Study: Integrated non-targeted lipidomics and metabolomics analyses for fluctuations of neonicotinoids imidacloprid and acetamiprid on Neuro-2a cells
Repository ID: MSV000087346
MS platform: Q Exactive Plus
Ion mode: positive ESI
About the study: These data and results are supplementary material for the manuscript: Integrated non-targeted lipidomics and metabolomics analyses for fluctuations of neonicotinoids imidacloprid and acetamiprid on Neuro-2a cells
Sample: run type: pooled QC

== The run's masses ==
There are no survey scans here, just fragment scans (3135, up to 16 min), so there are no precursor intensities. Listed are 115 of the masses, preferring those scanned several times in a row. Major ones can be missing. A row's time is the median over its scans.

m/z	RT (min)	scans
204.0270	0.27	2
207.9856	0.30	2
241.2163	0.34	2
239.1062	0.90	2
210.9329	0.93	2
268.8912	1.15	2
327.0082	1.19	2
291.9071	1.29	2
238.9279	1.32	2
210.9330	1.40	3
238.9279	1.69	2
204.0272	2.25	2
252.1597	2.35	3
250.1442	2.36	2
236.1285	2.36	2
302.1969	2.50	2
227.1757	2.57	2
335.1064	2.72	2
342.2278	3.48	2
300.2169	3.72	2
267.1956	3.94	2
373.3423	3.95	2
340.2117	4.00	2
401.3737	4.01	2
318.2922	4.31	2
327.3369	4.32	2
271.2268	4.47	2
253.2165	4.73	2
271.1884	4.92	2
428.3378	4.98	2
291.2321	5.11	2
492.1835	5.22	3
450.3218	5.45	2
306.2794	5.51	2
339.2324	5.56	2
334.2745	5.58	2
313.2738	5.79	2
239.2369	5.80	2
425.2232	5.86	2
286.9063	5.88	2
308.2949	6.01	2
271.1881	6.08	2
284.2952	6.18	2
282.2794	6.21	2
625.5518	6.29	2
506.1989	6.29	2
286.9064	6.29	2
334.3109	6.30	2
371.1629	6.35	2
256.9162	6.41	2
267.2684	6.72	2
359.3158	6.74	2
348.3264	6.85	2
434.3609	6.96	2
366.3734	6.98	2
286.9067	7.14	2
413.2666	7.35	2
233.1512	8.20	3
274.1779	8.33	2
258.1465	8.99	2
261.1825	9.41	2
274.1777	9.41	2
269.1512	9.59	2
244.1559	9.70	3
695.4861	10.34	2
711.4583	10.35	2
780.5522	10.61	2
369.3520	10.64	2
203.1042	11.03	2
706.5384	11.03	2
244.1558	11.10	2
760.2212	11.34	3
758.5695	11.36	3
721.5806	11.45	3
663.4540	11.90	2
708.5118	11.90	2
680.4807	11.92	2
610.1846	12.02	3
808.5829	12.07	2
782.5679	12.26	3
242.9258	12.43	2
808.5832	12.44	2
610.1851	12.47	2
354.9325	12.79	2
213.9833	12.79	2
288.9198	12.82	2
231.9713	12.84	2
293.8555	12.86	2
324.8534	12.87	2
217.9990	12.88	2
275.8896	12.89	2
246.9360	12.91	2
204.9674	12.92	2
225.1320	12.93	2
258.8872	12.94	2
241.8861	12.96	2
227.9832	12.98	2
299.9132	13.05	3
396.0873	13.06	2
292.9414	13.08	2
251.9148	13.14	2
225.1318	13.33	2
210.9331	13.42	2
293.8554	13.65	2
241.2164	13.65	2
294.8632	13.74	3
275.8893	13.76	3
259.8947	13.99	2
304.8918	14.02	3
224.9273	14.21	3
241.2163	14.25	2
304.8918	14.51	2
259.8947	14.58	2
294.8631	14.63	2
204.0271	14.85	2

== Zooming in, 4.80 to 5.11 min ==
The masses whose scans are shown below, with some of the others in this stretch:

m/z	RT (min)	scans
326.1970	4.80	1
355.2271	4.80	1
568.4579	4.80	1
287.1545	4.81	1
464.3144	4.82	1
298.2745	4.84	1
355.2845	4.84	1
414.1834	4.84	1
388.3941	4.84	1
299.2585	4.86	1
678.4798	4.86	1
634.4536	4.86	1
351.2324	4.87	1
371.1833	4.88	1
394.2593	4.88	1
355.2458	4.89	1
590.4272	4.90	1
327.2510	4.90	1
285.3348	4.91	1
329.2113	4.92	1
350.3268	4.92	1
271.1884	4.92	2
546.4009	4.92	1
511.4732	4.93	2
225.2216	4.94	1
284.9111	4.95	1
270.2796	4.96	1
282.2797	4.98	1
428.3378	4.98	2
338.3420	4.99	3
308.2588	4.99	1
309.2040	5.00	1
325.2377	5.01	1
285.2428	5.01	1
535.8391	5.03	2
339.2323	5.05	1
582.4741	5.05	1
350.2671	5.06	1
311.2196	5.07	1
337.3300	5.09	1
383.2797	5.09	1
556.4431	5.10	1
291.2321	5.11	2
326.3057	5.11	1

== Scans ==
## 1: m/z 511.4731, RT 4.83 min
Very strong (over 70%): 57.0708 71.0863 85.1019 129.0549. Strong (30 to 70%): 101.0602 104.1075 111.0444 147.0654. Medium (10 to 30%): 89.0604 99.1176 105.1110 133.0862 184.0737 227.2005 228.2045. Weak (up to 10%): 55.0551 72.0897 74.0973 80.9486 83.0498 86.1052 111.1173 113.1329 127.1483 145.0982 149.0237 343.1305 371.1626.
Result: The ion is C32H63O4+. Likely class: Fatty Acyls.
Fragment ions:
  227.2005 C14H27O2+
  147.0654 C6H11O4+
  129.0549 C6H9O3+
  127.1483 C9H19+
  113.1329 C8H17+
  111.1173 C8H15+
  111.0444 C6H7O2+
  101.0602 C5H9O2+
  99.1176 C7H15+
  85.1019 C6H13+
  83.0498 C5H7O+
  71.0863 C5H11+
  57.0708 C4H9+

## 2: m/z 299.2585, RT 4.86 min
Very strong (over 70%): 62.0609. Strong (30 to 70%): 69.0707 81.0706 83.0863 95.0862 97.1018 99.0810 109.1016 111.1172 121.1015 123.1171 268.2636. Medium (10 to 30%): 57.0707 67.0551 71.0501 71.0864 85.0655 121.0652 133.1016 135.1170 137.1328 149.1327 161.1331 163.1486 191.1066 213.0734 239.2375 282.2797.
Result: Likely formula C18H34O3 ([M+H]+, ion C18H35O3+). Likely class: Fatty Acyls.
Chance of each structure for C18H34O3 [M+H]+:
  9-Oxooctadecanoic acid, CCCCCCCCCC(=O)CCCCCCCC(=O)O 46%
  10-Oxooctadecanoic acid, CCCCCCCCC(=O)CCCCCCCCC(=O)O 5%
  FA 18:1+1O, CCCCCCCCC1OC1CCCCCCCC(=O)O 4%
  other 45%
Fragment ions:
  239.2375 C16H31O+ (loss of C2H4O2)
  163.1486 C12H19+
  161.1331 C12H17+
  149.1327 C11H17+
  137.1328 C10H17+ (loss of C8H18O3)
  135.1170 C10H15+
  133.1016 C10H13+
  123.1171 C9H15+ (loss of C9H20O3)
  121.1015 C9H13+
  121.0652 C8H9O+
  111.1172 C8H15+ (loss of C10H20O3)
  109.1016 C8H13+ (loss of C10H22O3)
  99.0810 C6H11O+
  97.1018 C7H13+
  95.0862 C7H11+
  85.0655 C5H9O+
  83.0863 C6H11+
  81.0706 C6H9+
  71.0864 C5H11+
  71.0501 C4H7O+
  69.0707 C5H9+
  67.0551 C5H7+
  57.0707 C4H9+

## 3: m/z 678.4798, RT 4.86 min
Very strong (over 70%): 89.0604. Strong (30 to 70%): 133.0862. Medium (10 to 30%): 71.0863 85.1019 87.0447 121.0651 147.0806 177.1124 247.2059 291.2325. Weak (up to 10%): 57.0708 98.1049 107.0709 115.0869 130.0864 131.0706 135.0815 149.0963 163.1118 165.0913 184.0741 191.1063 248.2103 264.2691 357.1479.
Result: Likely formula C35H64O11 ([M+NH4]+, ion C35H68NO11+). Likely class: Phenol ethers.
Chance of each structure for C35H64O11 [M+NH4]+:
  CCCCCCCCCc1ccc(OCCOCCOCCOCCOCCOCCOCCOCCOCCOCCO)cc1 29%
  CCCCCCC(C)(C)c1ccc(OCCOCCOCCOCCOCCOCCOCCOCCOCCOCCO)cc1 14%
  CC(C)C(C)CC(C)(C)c1ccc(OCCOCCOCCOCCOCCOCCOCCOCCOCCOCCO)cc1 6%
  CC(C)CCCCCCc1ccc(OCCOCCOCCOCCOCCOCCOCCOCCOCCOCCO)cc1 3%
  other 48%
Fragment ions:
  291.2325 C19H31O2+
  247.2059 C17H27O+
  177.1124 C8H17O4+
  165.0913 C10H13O2+
  163.1118 C11H15O+
  149.0963 C10H13O+
  147.0806 C10H11O+
  133.0862 C6H13O3+
  131.0706 C6H11O3+
  121.0651 C8H9O+
  107.0709 C4H11O3+
  89.0604 C4H9O2+
  87.0447 C4H7O2+
  85.1019 C6H13+
  71.0863 C5H11+
  57.0708 C4H9+

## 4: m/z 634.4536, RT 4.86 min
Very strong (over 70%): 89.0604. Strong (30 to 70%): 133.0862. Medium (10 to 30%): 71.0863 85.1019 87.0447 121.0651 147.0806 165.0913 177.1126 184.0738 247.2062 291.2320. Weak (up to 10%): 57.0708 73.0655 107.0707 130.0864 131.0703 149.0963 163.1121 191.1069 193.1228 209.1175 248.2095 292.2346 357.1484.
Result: The ion is C33H64NO10+.
Fragment ions:
  291.2320 C19H31O2+
  247.2062 C17H27O+
  177.1126 C8H17O4+
  165.0913 C10H13O2+
  149.0963 C10H13O+
  147.0806 C10H11O+
  133.0862 C6H13O3+
  131.0703 C6H11O3+
  121.0651 C8H9O+
  107.0707 C4H11O3+
  89.0604 C4H9O2+
  87.0447 C4H7O2+
  85.1019 C6H13+
  71.0863 C5H11+
  57.0708 C4H9+

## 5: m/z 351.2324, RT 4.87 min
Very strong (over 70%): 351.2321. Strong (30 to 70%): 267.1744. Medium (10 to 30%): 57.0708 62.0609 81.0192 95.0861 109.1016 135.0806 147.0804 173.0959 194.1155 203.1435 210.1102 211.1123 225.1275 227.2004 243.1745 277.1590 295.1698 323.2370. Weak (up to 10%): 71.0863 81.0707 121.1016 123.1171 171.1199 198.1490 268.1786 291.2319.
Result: Neutral losses: C4H8 to 295.1698. Fragments with one fitting formula: 135.0806 C9H11O+, 123.1171 C9H15+, 121.1016 C9H13+, 109.1016 C8H13+, 95.0861 C7H11+, 81.0707 C6H9+, 71.0863 C5H11+.

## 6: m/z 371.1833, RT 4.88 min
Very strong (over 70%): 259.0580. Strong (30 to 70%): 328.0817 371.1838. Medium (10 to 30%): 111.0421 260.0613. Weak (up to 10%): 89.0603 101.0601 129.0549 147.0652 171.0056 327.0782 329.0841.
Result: Tentative composition C20H28NaO5+.
Fragment ions:
  371.1838 C20H28NaO5+ (precursor)
  259.0580 C12H12NaO5+ (loss of C8H16)
  147.0652 C6H11O4+
  129.0549 C6H9O3+
  111.0421 C4H8NaO2+

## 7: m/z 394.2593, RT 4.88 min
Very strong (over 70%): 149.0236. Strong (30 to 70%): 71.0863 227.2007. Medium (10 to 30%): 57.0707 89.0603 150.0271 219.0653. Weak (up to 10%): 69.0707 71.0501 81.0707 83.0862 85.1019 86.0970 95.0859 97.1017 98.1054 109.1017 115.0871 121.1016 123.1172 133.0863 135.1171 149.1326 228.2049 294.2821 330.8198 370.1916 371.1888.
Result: Likely formula C22H32O5 ([M+NH4]+, ion C22H36NO5+).
Fragment ions:
  227.2007 C14H27O2+ (loss of C8H9NO3)
  149.0236 C8H5O3+
  135.1171 C10H15+
  123.1172 C9H15+
  109.1017 C8H13+
  97.1017 C7H13+
  95.0859 C7H11+
  85.1019 C6H13+
  71.0863 C5H11+
  71.0501 C4H7O+
  57.0707 C4H9+

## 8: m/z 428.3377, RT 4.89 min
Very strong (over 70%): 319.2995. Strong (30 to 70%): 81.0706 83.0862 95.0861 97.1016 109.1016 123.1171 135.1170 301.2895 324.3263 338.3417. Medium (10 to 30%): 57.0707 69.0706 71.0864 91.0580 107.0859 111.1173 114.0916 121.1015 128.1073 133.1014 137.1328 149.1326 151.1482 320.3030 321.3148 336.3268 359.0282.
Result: The ion is C24H46NO5+.
Fragment ions:
  338.3417 C22H44NO+ (loss of C2H2O4)
  336.3268 C22H42NO+ (loss of C2H4O4)
  324.3263 C21H42NO+ (loss of C3H4O4)
  319.2995 C22H39O+ (loss of C2H7NO4)
  301.2895 C22H37+
  151.1482 C11H19+
  149.1326 C11H17+
  137.1328 C10H17+
  135.1170 C10H15+
  133.1014 C10H13+
  123.1171 C9H15+
  121.1015 C9H13+
  111.1173 C8H15+
  109.1016 C8H13+
  107.0859 C8H11+
  97.1016 C7H13+
  95.0861 C7H11+
  83.0862 C6H11+
  81.0706 C6H9+
  71.0864 C5H11+
  69.0706 C5H9+
  57.0707 C4H9+

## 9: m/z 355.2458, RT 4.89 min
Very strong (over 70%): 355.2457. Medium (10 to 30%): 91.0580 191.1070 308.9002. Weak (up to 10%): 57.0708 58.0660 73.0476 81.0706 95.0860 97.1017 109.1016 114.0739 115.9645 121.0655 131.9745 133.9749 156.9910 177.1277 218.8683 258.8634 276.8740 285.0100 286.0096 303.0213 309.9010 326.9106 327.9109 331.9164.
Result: Fragments with one fitting formula: 121.0655 C8H9O+, 109.1016 C8H13+, 97.1017 C7H13+, 95.0860 C7H11+, 81.0706 C6H9+.

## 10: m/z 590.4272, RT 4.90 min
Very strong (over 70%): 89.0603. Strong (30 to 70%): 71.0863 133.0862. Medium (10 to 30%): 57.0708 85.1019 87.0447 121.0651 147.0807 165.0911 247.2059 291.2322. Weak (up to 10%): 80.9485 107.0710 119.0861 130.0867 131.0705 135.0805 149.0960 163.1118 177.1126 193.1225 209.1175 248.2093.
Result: The ion is C31H60NO9+. Likely class: Phenol ethers.
Fragment ions:
  291.2322 C19H31O2+
  247.2059 C17H27O+
  209.1175 C12H17O3+
  165.0911 C10H13O2+
  163.1118 C11H15O+
  149.0960 C10H13O+
  147.0807 C10H11O+
  121.0651 C8H9O+
  119.0861 C9H11+
  107.0710 C4H11O3+
  87.0447 C4H7O2+
  85.1019 C6H13+
  71.0863 C5H11+
  57.0708 C4H9+

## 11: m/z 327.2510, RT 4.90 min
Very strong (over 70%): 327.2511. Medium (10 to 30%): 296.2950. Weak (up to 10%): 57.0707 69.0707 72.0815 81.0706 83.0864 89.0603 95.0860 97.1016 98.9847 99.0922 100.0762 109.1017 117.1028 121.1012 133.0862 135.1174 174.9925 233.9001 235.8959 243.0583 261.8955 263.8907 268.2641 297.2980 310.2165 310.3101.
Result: Fragments with one fitting formula: 133.0862 C6H13O3+, 121.1012 C9H13+, 117.1028 C5H13N2O+, 109.1017 C8H13+, 100.0762 C5H10NO+, 99.0922 C5H11N2+, 97.1016 C7H13+, 95.0860 C7H11+, 89.0603 C4H9O2+, 83.0864 C6H11+, 81.0706 C6H9+, 72.0815 C4H10N+, 57.0707 C4H9+.

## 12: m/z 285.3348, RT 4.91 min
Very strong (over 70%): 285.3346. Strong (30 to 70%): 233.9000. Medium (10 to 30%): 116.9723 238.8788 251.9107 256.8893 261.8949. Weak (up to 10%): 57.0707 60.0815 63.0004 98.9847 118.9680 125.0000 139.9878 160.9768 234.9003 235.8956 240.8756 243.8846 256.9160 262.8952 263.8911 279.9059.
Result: Likely inorganic or metal-containing ion.

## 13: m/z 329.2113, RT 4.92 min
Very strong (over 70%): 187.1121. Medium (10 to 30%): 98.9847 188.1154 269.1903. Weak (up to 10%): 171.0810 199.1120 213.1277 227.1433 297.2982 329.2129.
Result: Likely formula C21H28O3 ([M+H]+, ion C21H29O3+). Likely class: Prenol lipids.
Chance of each structure for C21H28O3 [M+H]+:
  methyl 7-oxodehydroabietate, COC(=O)C1(C)CCCC2(C)c3ccc(C(C)C)cc3C(=O)CC12 49%
  COC(=O)C1(C)CCCC2(C)c3cc(O)c(C(C)C)cc3C=CC12 10%
  C=C(C)c1cc(O)cc2c1CCC1C(C)(C(=O)OC)CCCC21C 8%
  other 33%
Fragment ions:
  329.2129 C21H29O3+ (precursor)
  269.1903 C19H25O+ (loss of C2H4O2)
  227.1433 C16H19O+ (loss of C5H10O2)
  213.1277 C15H17O+ (loss of C6H12O2)
  199.1120 C14H15O+ (loss of C7H14O2)
  187.1121 C13H15O+ (loss of C8H14O2)

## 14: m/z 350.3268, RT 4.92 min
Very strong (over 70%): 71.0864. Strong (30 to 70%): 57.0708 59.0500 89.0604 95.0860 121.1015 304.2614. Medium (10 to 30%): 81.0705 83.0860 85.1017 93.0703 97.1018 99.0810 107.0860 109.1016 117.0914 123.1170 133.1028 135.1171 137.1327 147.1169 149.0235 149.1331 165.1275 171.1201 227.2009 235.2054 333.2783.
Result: Tentative composition C19H44NO4+. The call may need more than this one scan.
Chance of each structure for C19H40O4 [M+NH4]+:
  2-[2-(2-tridecoxyethoxy)ethoxy]ethanol, CCCCCCCCCCCCCOCCOCCOCCO 20%
  2-[2-(2-tridecan-2-yloxyethoxy)ethoxy]ethanol, CCCCCCCCCCCC(C)OCCOCCOCCO 3%
  other 77%
Fragment ions:
  165.1275 C11H17O+
  149.1331 C11H17+
  147.1169 C11H15+
  137.1327 C10H17+
  135.1171 C10H15+
  123.1170 C9H15+
  121.1015 C9H13+
  117.0914 C6H13O2+
  109.1016 C8H13+
  107.0860 C8H11+
  99.0810 C6H11O+
  97.1018 C7H13+
  95.0860 C7H11+
  93.0703 C7H9+
  85.1017 C6H13+
  83.0860 C6H11+
  81.0705 C6H9+
  71.0864 C5H11+
  59.0500 C3H7O+
  57.0708 C4H9+

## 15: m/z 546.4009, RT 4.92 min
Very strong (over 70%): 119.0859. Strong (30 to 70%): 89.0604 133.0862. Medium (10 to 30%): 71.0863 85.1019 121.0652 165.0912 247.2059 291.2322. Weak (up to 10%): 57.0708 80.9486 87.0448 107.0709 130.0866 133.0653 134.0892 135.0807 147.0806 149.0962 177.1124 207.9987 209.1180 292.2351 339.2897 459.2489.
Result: Likely formula C29H52O8 ([M+NH4]+, ion C29H56NO8+). Likely class: Phenol ethers.
Chance of each structure for C29H52O8 [M+NH4]+:
  CCCCCCCCCc1ccc(OCCOCCOCCOCCOCCOCCOCCO)cc1 49%
  CCCCCCC(C)(C)c1ccc(OCCOCCOCCOCCOCCOCCOCCO)cc1 6%
  CCC(C)CCC(CC)c1ccc(OCCOCCOCCOCCOCCOCCOCCO)cc1 5%
  CC(C)CCCCCCc1ccc(OCCOCCOCCOCCOCCOCCOCCO)cc1 3%
  other 37%
Fragment ions:
  339.2897 C21H39O3+
  291.2322 C19H31O2+
  247.2059 C17H27O+
  209.1180 C12H17O3+
  165.0912 C10H13O2+
  147.0806 C10H11O+
  133.0653 C9H9O+
  121.0652 C8H9O+
  119.0859 C9H11+
  87.0448 C4H7O2+
  85.1019 C6H13+
  71.0863 C5H11+
  57.0708 C4H9+

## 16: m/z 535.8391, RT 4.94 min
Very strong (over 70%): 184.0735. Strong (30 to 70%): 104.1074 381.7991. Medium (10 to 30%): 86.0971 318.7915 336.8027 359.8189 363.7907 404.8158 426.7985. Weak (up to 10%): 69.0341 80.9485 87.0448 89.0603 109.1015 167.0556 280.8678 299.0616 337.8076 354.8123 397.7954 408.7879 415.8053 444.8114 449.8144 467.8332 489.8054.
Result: Likely inorganic or metal-containing ion. This scan alone may not settle the call.

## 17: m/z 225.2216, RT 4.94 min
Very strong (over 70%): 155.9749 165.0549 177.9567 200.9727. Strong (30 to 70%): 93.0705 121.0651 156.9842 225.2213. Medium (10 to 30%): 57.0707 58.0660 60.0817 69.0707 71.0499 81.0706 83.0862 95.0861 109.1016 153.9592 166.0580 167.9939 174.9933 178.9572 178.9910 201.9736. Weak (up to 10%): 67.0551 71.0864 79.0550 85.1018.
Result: Likely formula C15H28O ([M+H]+, ion C15H29O+). Much of the strong signal is not assigned to this ion.

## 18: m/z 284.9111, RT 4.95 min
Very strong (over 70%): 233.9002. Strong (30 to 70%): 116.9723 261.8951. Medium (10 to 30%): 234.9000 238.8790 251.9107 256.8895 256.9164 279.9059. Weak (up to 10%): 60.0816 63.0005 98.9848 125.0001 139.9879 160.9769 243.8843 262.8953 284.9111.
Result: Likely inorganic or metal-containing ion.

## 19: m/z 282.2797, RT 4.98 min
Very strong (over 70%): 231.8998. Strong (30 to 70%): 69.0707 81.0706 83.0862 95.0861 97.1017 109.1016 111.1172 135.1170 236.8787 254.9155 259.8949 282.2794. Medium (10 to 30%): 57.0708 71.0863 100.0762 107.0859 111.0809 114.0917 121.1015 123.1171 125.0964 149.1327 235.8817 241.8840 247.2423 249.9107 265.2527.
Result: The ion is C18H36NO+. Likely class: Fatty Acyls.
Fragment ions:
  282.2794 C18H36NO+ (precursor)
  265.2527 C18H33O+ (loss of NH3)
  247.2423 C18H31+ (loss of H2O + NH3)
  149.1327 C11H17+
  135.1170 C10H15+
  125.0964 C8H13O+ (loss of C10H23N)
  123.1171 C9H15+ (loss of C9H21NO)
  121.1015 C9H13+
  114.0917 C6H12NO+ (loss of C12H24)
  111.1172 C8H15+ (loss of C10H21NO)
  111.0809 C7H11O+ (loss of C11H25N)
  109.1016 C8H13+ (loss of C10H23NO)
  107.0859 C8H11+
  100.0762 C5H10NO+ (loss of C13H26)
  97.1017 C7H13+ (loss of C11H23NO)
  95.0861 C7H11+ (loss of C11H25NO)
  83.0862 C6H11+ (loss of C12H25NO)
  81.0706 C6H9+
  71.0863 C5H11+
  69.0707 C5H9+
  57.0708 C4H9+

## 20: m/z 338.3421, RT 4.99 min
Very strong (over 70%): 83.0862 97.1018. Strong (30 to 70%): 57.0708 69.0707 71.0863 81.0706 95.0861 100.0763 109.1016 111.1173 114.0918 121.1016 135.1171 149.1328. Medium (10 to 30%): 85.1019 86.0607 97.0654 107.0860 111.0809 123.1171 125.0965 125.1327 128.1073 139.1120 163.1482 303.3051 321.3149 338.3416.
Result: The ion is C22H44NO+. Likely class: Fatty Acyls.
Fragment ions:
  338.3416 C22H44NO+ (precursor)
  303.3051 C22H39+ (loss of H2O + NH3)
  163.1482 C12H19+
  149.1328 C11H17+
  139.1120 C9H15O+ (loss of C13H29N)
  135.1171 C10H15+
  128.1073 C7H14NO+
  125.1327 C9H17+
  125.0965 C8H13O+
  123.1171 C9H15+
  121.1016 C9H13+
  114.0918 C6H12NO+
  111.1173 C8H15+
  111.0809 C7H11O+
  109.1016 C8H13+
  107.0860 C8H11+
  100.0763 C5H10NO+
  97.1018 C7H13+
  97.0654 C6H9O+
  95.0861 C7H11+
  86.0607 C4H8NO+
  85.1019 C6H13+
  83.0862 C6H11+
  81.0706 C6H9+
  71.0863 C5H11+
  69.0707 C5H9+
  57.0708 C4H9+

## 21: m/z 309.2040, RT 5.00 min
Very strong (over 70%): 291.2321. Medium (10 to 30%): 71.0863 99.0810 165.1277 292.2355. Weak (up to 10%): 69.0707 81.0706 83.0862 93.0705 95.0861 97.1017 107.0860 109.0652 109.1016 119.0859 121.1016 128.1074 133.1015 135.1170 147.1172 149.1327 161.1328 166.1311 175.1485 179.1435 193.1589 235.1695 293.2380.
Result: Tentative composition C16H30NaO4+. Another ion of the same compound would help confirm this. Much of the strong signal is not assigned to this ion.

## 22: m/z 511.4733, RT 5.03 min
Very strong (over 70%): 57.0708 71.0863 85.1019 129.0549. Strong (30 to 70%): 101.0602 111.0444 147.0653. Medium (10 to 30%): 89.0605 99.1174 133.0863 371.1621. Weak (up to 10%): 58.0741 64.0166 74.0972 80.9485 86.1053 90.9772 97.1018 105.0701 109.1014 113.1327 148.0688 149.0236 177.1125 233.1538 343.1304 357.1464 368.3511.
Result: The ion is C32H63O4+. Likely class: Fatty Acyls.
Fragment ions:
  147.0653 C6H11O4+
  129.0549 C6H9O3+
  113.1327 C8H17+
  111.0444 C6H7O2+
  101.0602 C5H9O2+
  99.1174 C7H15+
  97.1018 C7H13+
  85.1019 C6H13+
  71.0863 C5H11+
  57.0708 C4H9+

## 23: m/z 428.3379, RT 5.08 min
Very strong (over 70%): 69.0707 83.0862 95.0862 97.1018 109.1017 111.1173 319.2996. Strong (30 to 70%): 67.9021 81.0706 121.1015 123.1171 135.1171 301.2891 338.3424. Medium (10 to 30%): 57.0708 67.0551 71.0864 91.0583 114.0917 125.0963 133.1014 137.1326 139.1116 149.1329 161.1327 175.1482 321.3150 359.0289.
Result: The ion is C24H46NO5+.
Fragment ions:
  338.3424 C22H44NO+ (loss of C2H2O4)
  319.2996 C22H39O+ (loss of C2H7NO4)
  301.2891 C22H37+
  175.1482 C13H19+
  161.1327 C12H17+
  149.1329 C11H17+
  139.1116 C9H15O+
  137.1326 C10H17+
  135.1171 C10H15+
  133.1014 C10H13+
  125.0963 C8H13O+
  123.1171 C9H15+
  121.1015 C9H13+
  111.1173 C8H15+
  109.1017 C8H13+
  97.1018 C7H13+
  95.0862 C7H11+
  83.0862 C6H11+
  81.0706 C6H9+
  71.0864 C5H11+
  69.0707 C5H9+
  67.0551 C5H7+
  57.0708 C4H9+

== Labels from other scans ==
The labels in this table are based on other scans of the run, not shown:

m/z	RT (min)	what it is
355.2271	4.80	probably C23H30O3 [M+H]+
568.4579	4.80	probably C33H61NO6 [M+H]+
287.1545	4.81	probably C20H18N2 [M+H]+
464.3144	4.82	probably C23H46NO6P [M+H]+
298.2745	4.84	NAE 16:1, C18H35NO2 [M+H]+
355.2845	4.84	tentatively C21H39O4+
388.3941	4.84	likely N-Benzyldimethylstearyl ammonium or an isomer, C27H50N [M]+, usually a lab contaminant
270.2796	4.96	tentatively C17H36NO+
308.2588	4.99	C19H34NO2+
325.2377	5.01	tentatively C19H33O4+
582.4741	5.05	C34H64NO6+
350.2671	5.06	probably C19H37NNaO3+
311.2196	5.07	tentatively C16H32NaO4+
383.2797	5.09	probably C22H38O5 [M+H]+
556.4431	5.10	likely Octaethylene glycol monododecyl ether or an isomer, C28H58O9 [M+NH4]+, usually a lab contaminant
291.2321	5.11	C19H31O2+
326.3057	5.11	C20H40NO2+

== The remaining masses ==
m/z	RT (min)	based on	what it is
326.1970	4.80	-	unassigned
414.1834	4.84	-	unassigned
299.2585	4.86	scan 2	probably C18H34O3 [M+H]+
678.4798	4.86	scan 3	probably C35H64O11 [M+NH4]+
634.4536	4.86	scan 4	C33H64NO10+
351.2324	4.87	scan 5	unassigned
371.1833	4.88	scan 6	tentatively C20H28NaO5+
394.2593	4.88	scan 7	probably C22H32O5 [M+NH4]+
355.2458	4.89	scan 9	unassigned
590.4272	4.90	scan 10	C31H60NO9+
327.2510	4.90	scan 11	unassigned
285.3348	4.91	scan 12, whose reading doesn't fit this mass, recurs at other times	unassigned (perhaps background, or a peak's tail)
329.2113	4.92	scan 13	probably C21H28O3 [M+H]+
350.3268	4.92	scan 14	tentatively C19H44NO4+
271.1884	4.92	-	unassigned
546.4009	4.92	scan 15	probably C29H52O8 [M+NH4]+
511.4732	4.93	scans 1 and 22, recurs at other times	C32H63O4+ (perhaps background, or a peak's tail)
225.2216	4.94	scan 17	probably C15H28O [M+H]+ (the spectrum may be mixed)
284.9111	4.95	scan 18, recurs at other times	probably an inorganic or metal-containing ion (perhaps background, or a peak's tail)
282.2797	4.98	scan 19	C18H36NO+
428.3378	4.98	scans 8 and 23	C24H46NO5+
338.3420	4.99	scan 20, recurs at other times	C22H44NO+ (perhaps background, or a peak's tail)
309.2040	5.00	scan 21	tentatively C16H30NaO4+ (the spectrum may be mixed)
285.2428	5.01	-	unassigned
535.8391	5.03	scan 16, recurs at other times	probably an inorganic or metal-containing ion (perhaps background, or a peak's tail)
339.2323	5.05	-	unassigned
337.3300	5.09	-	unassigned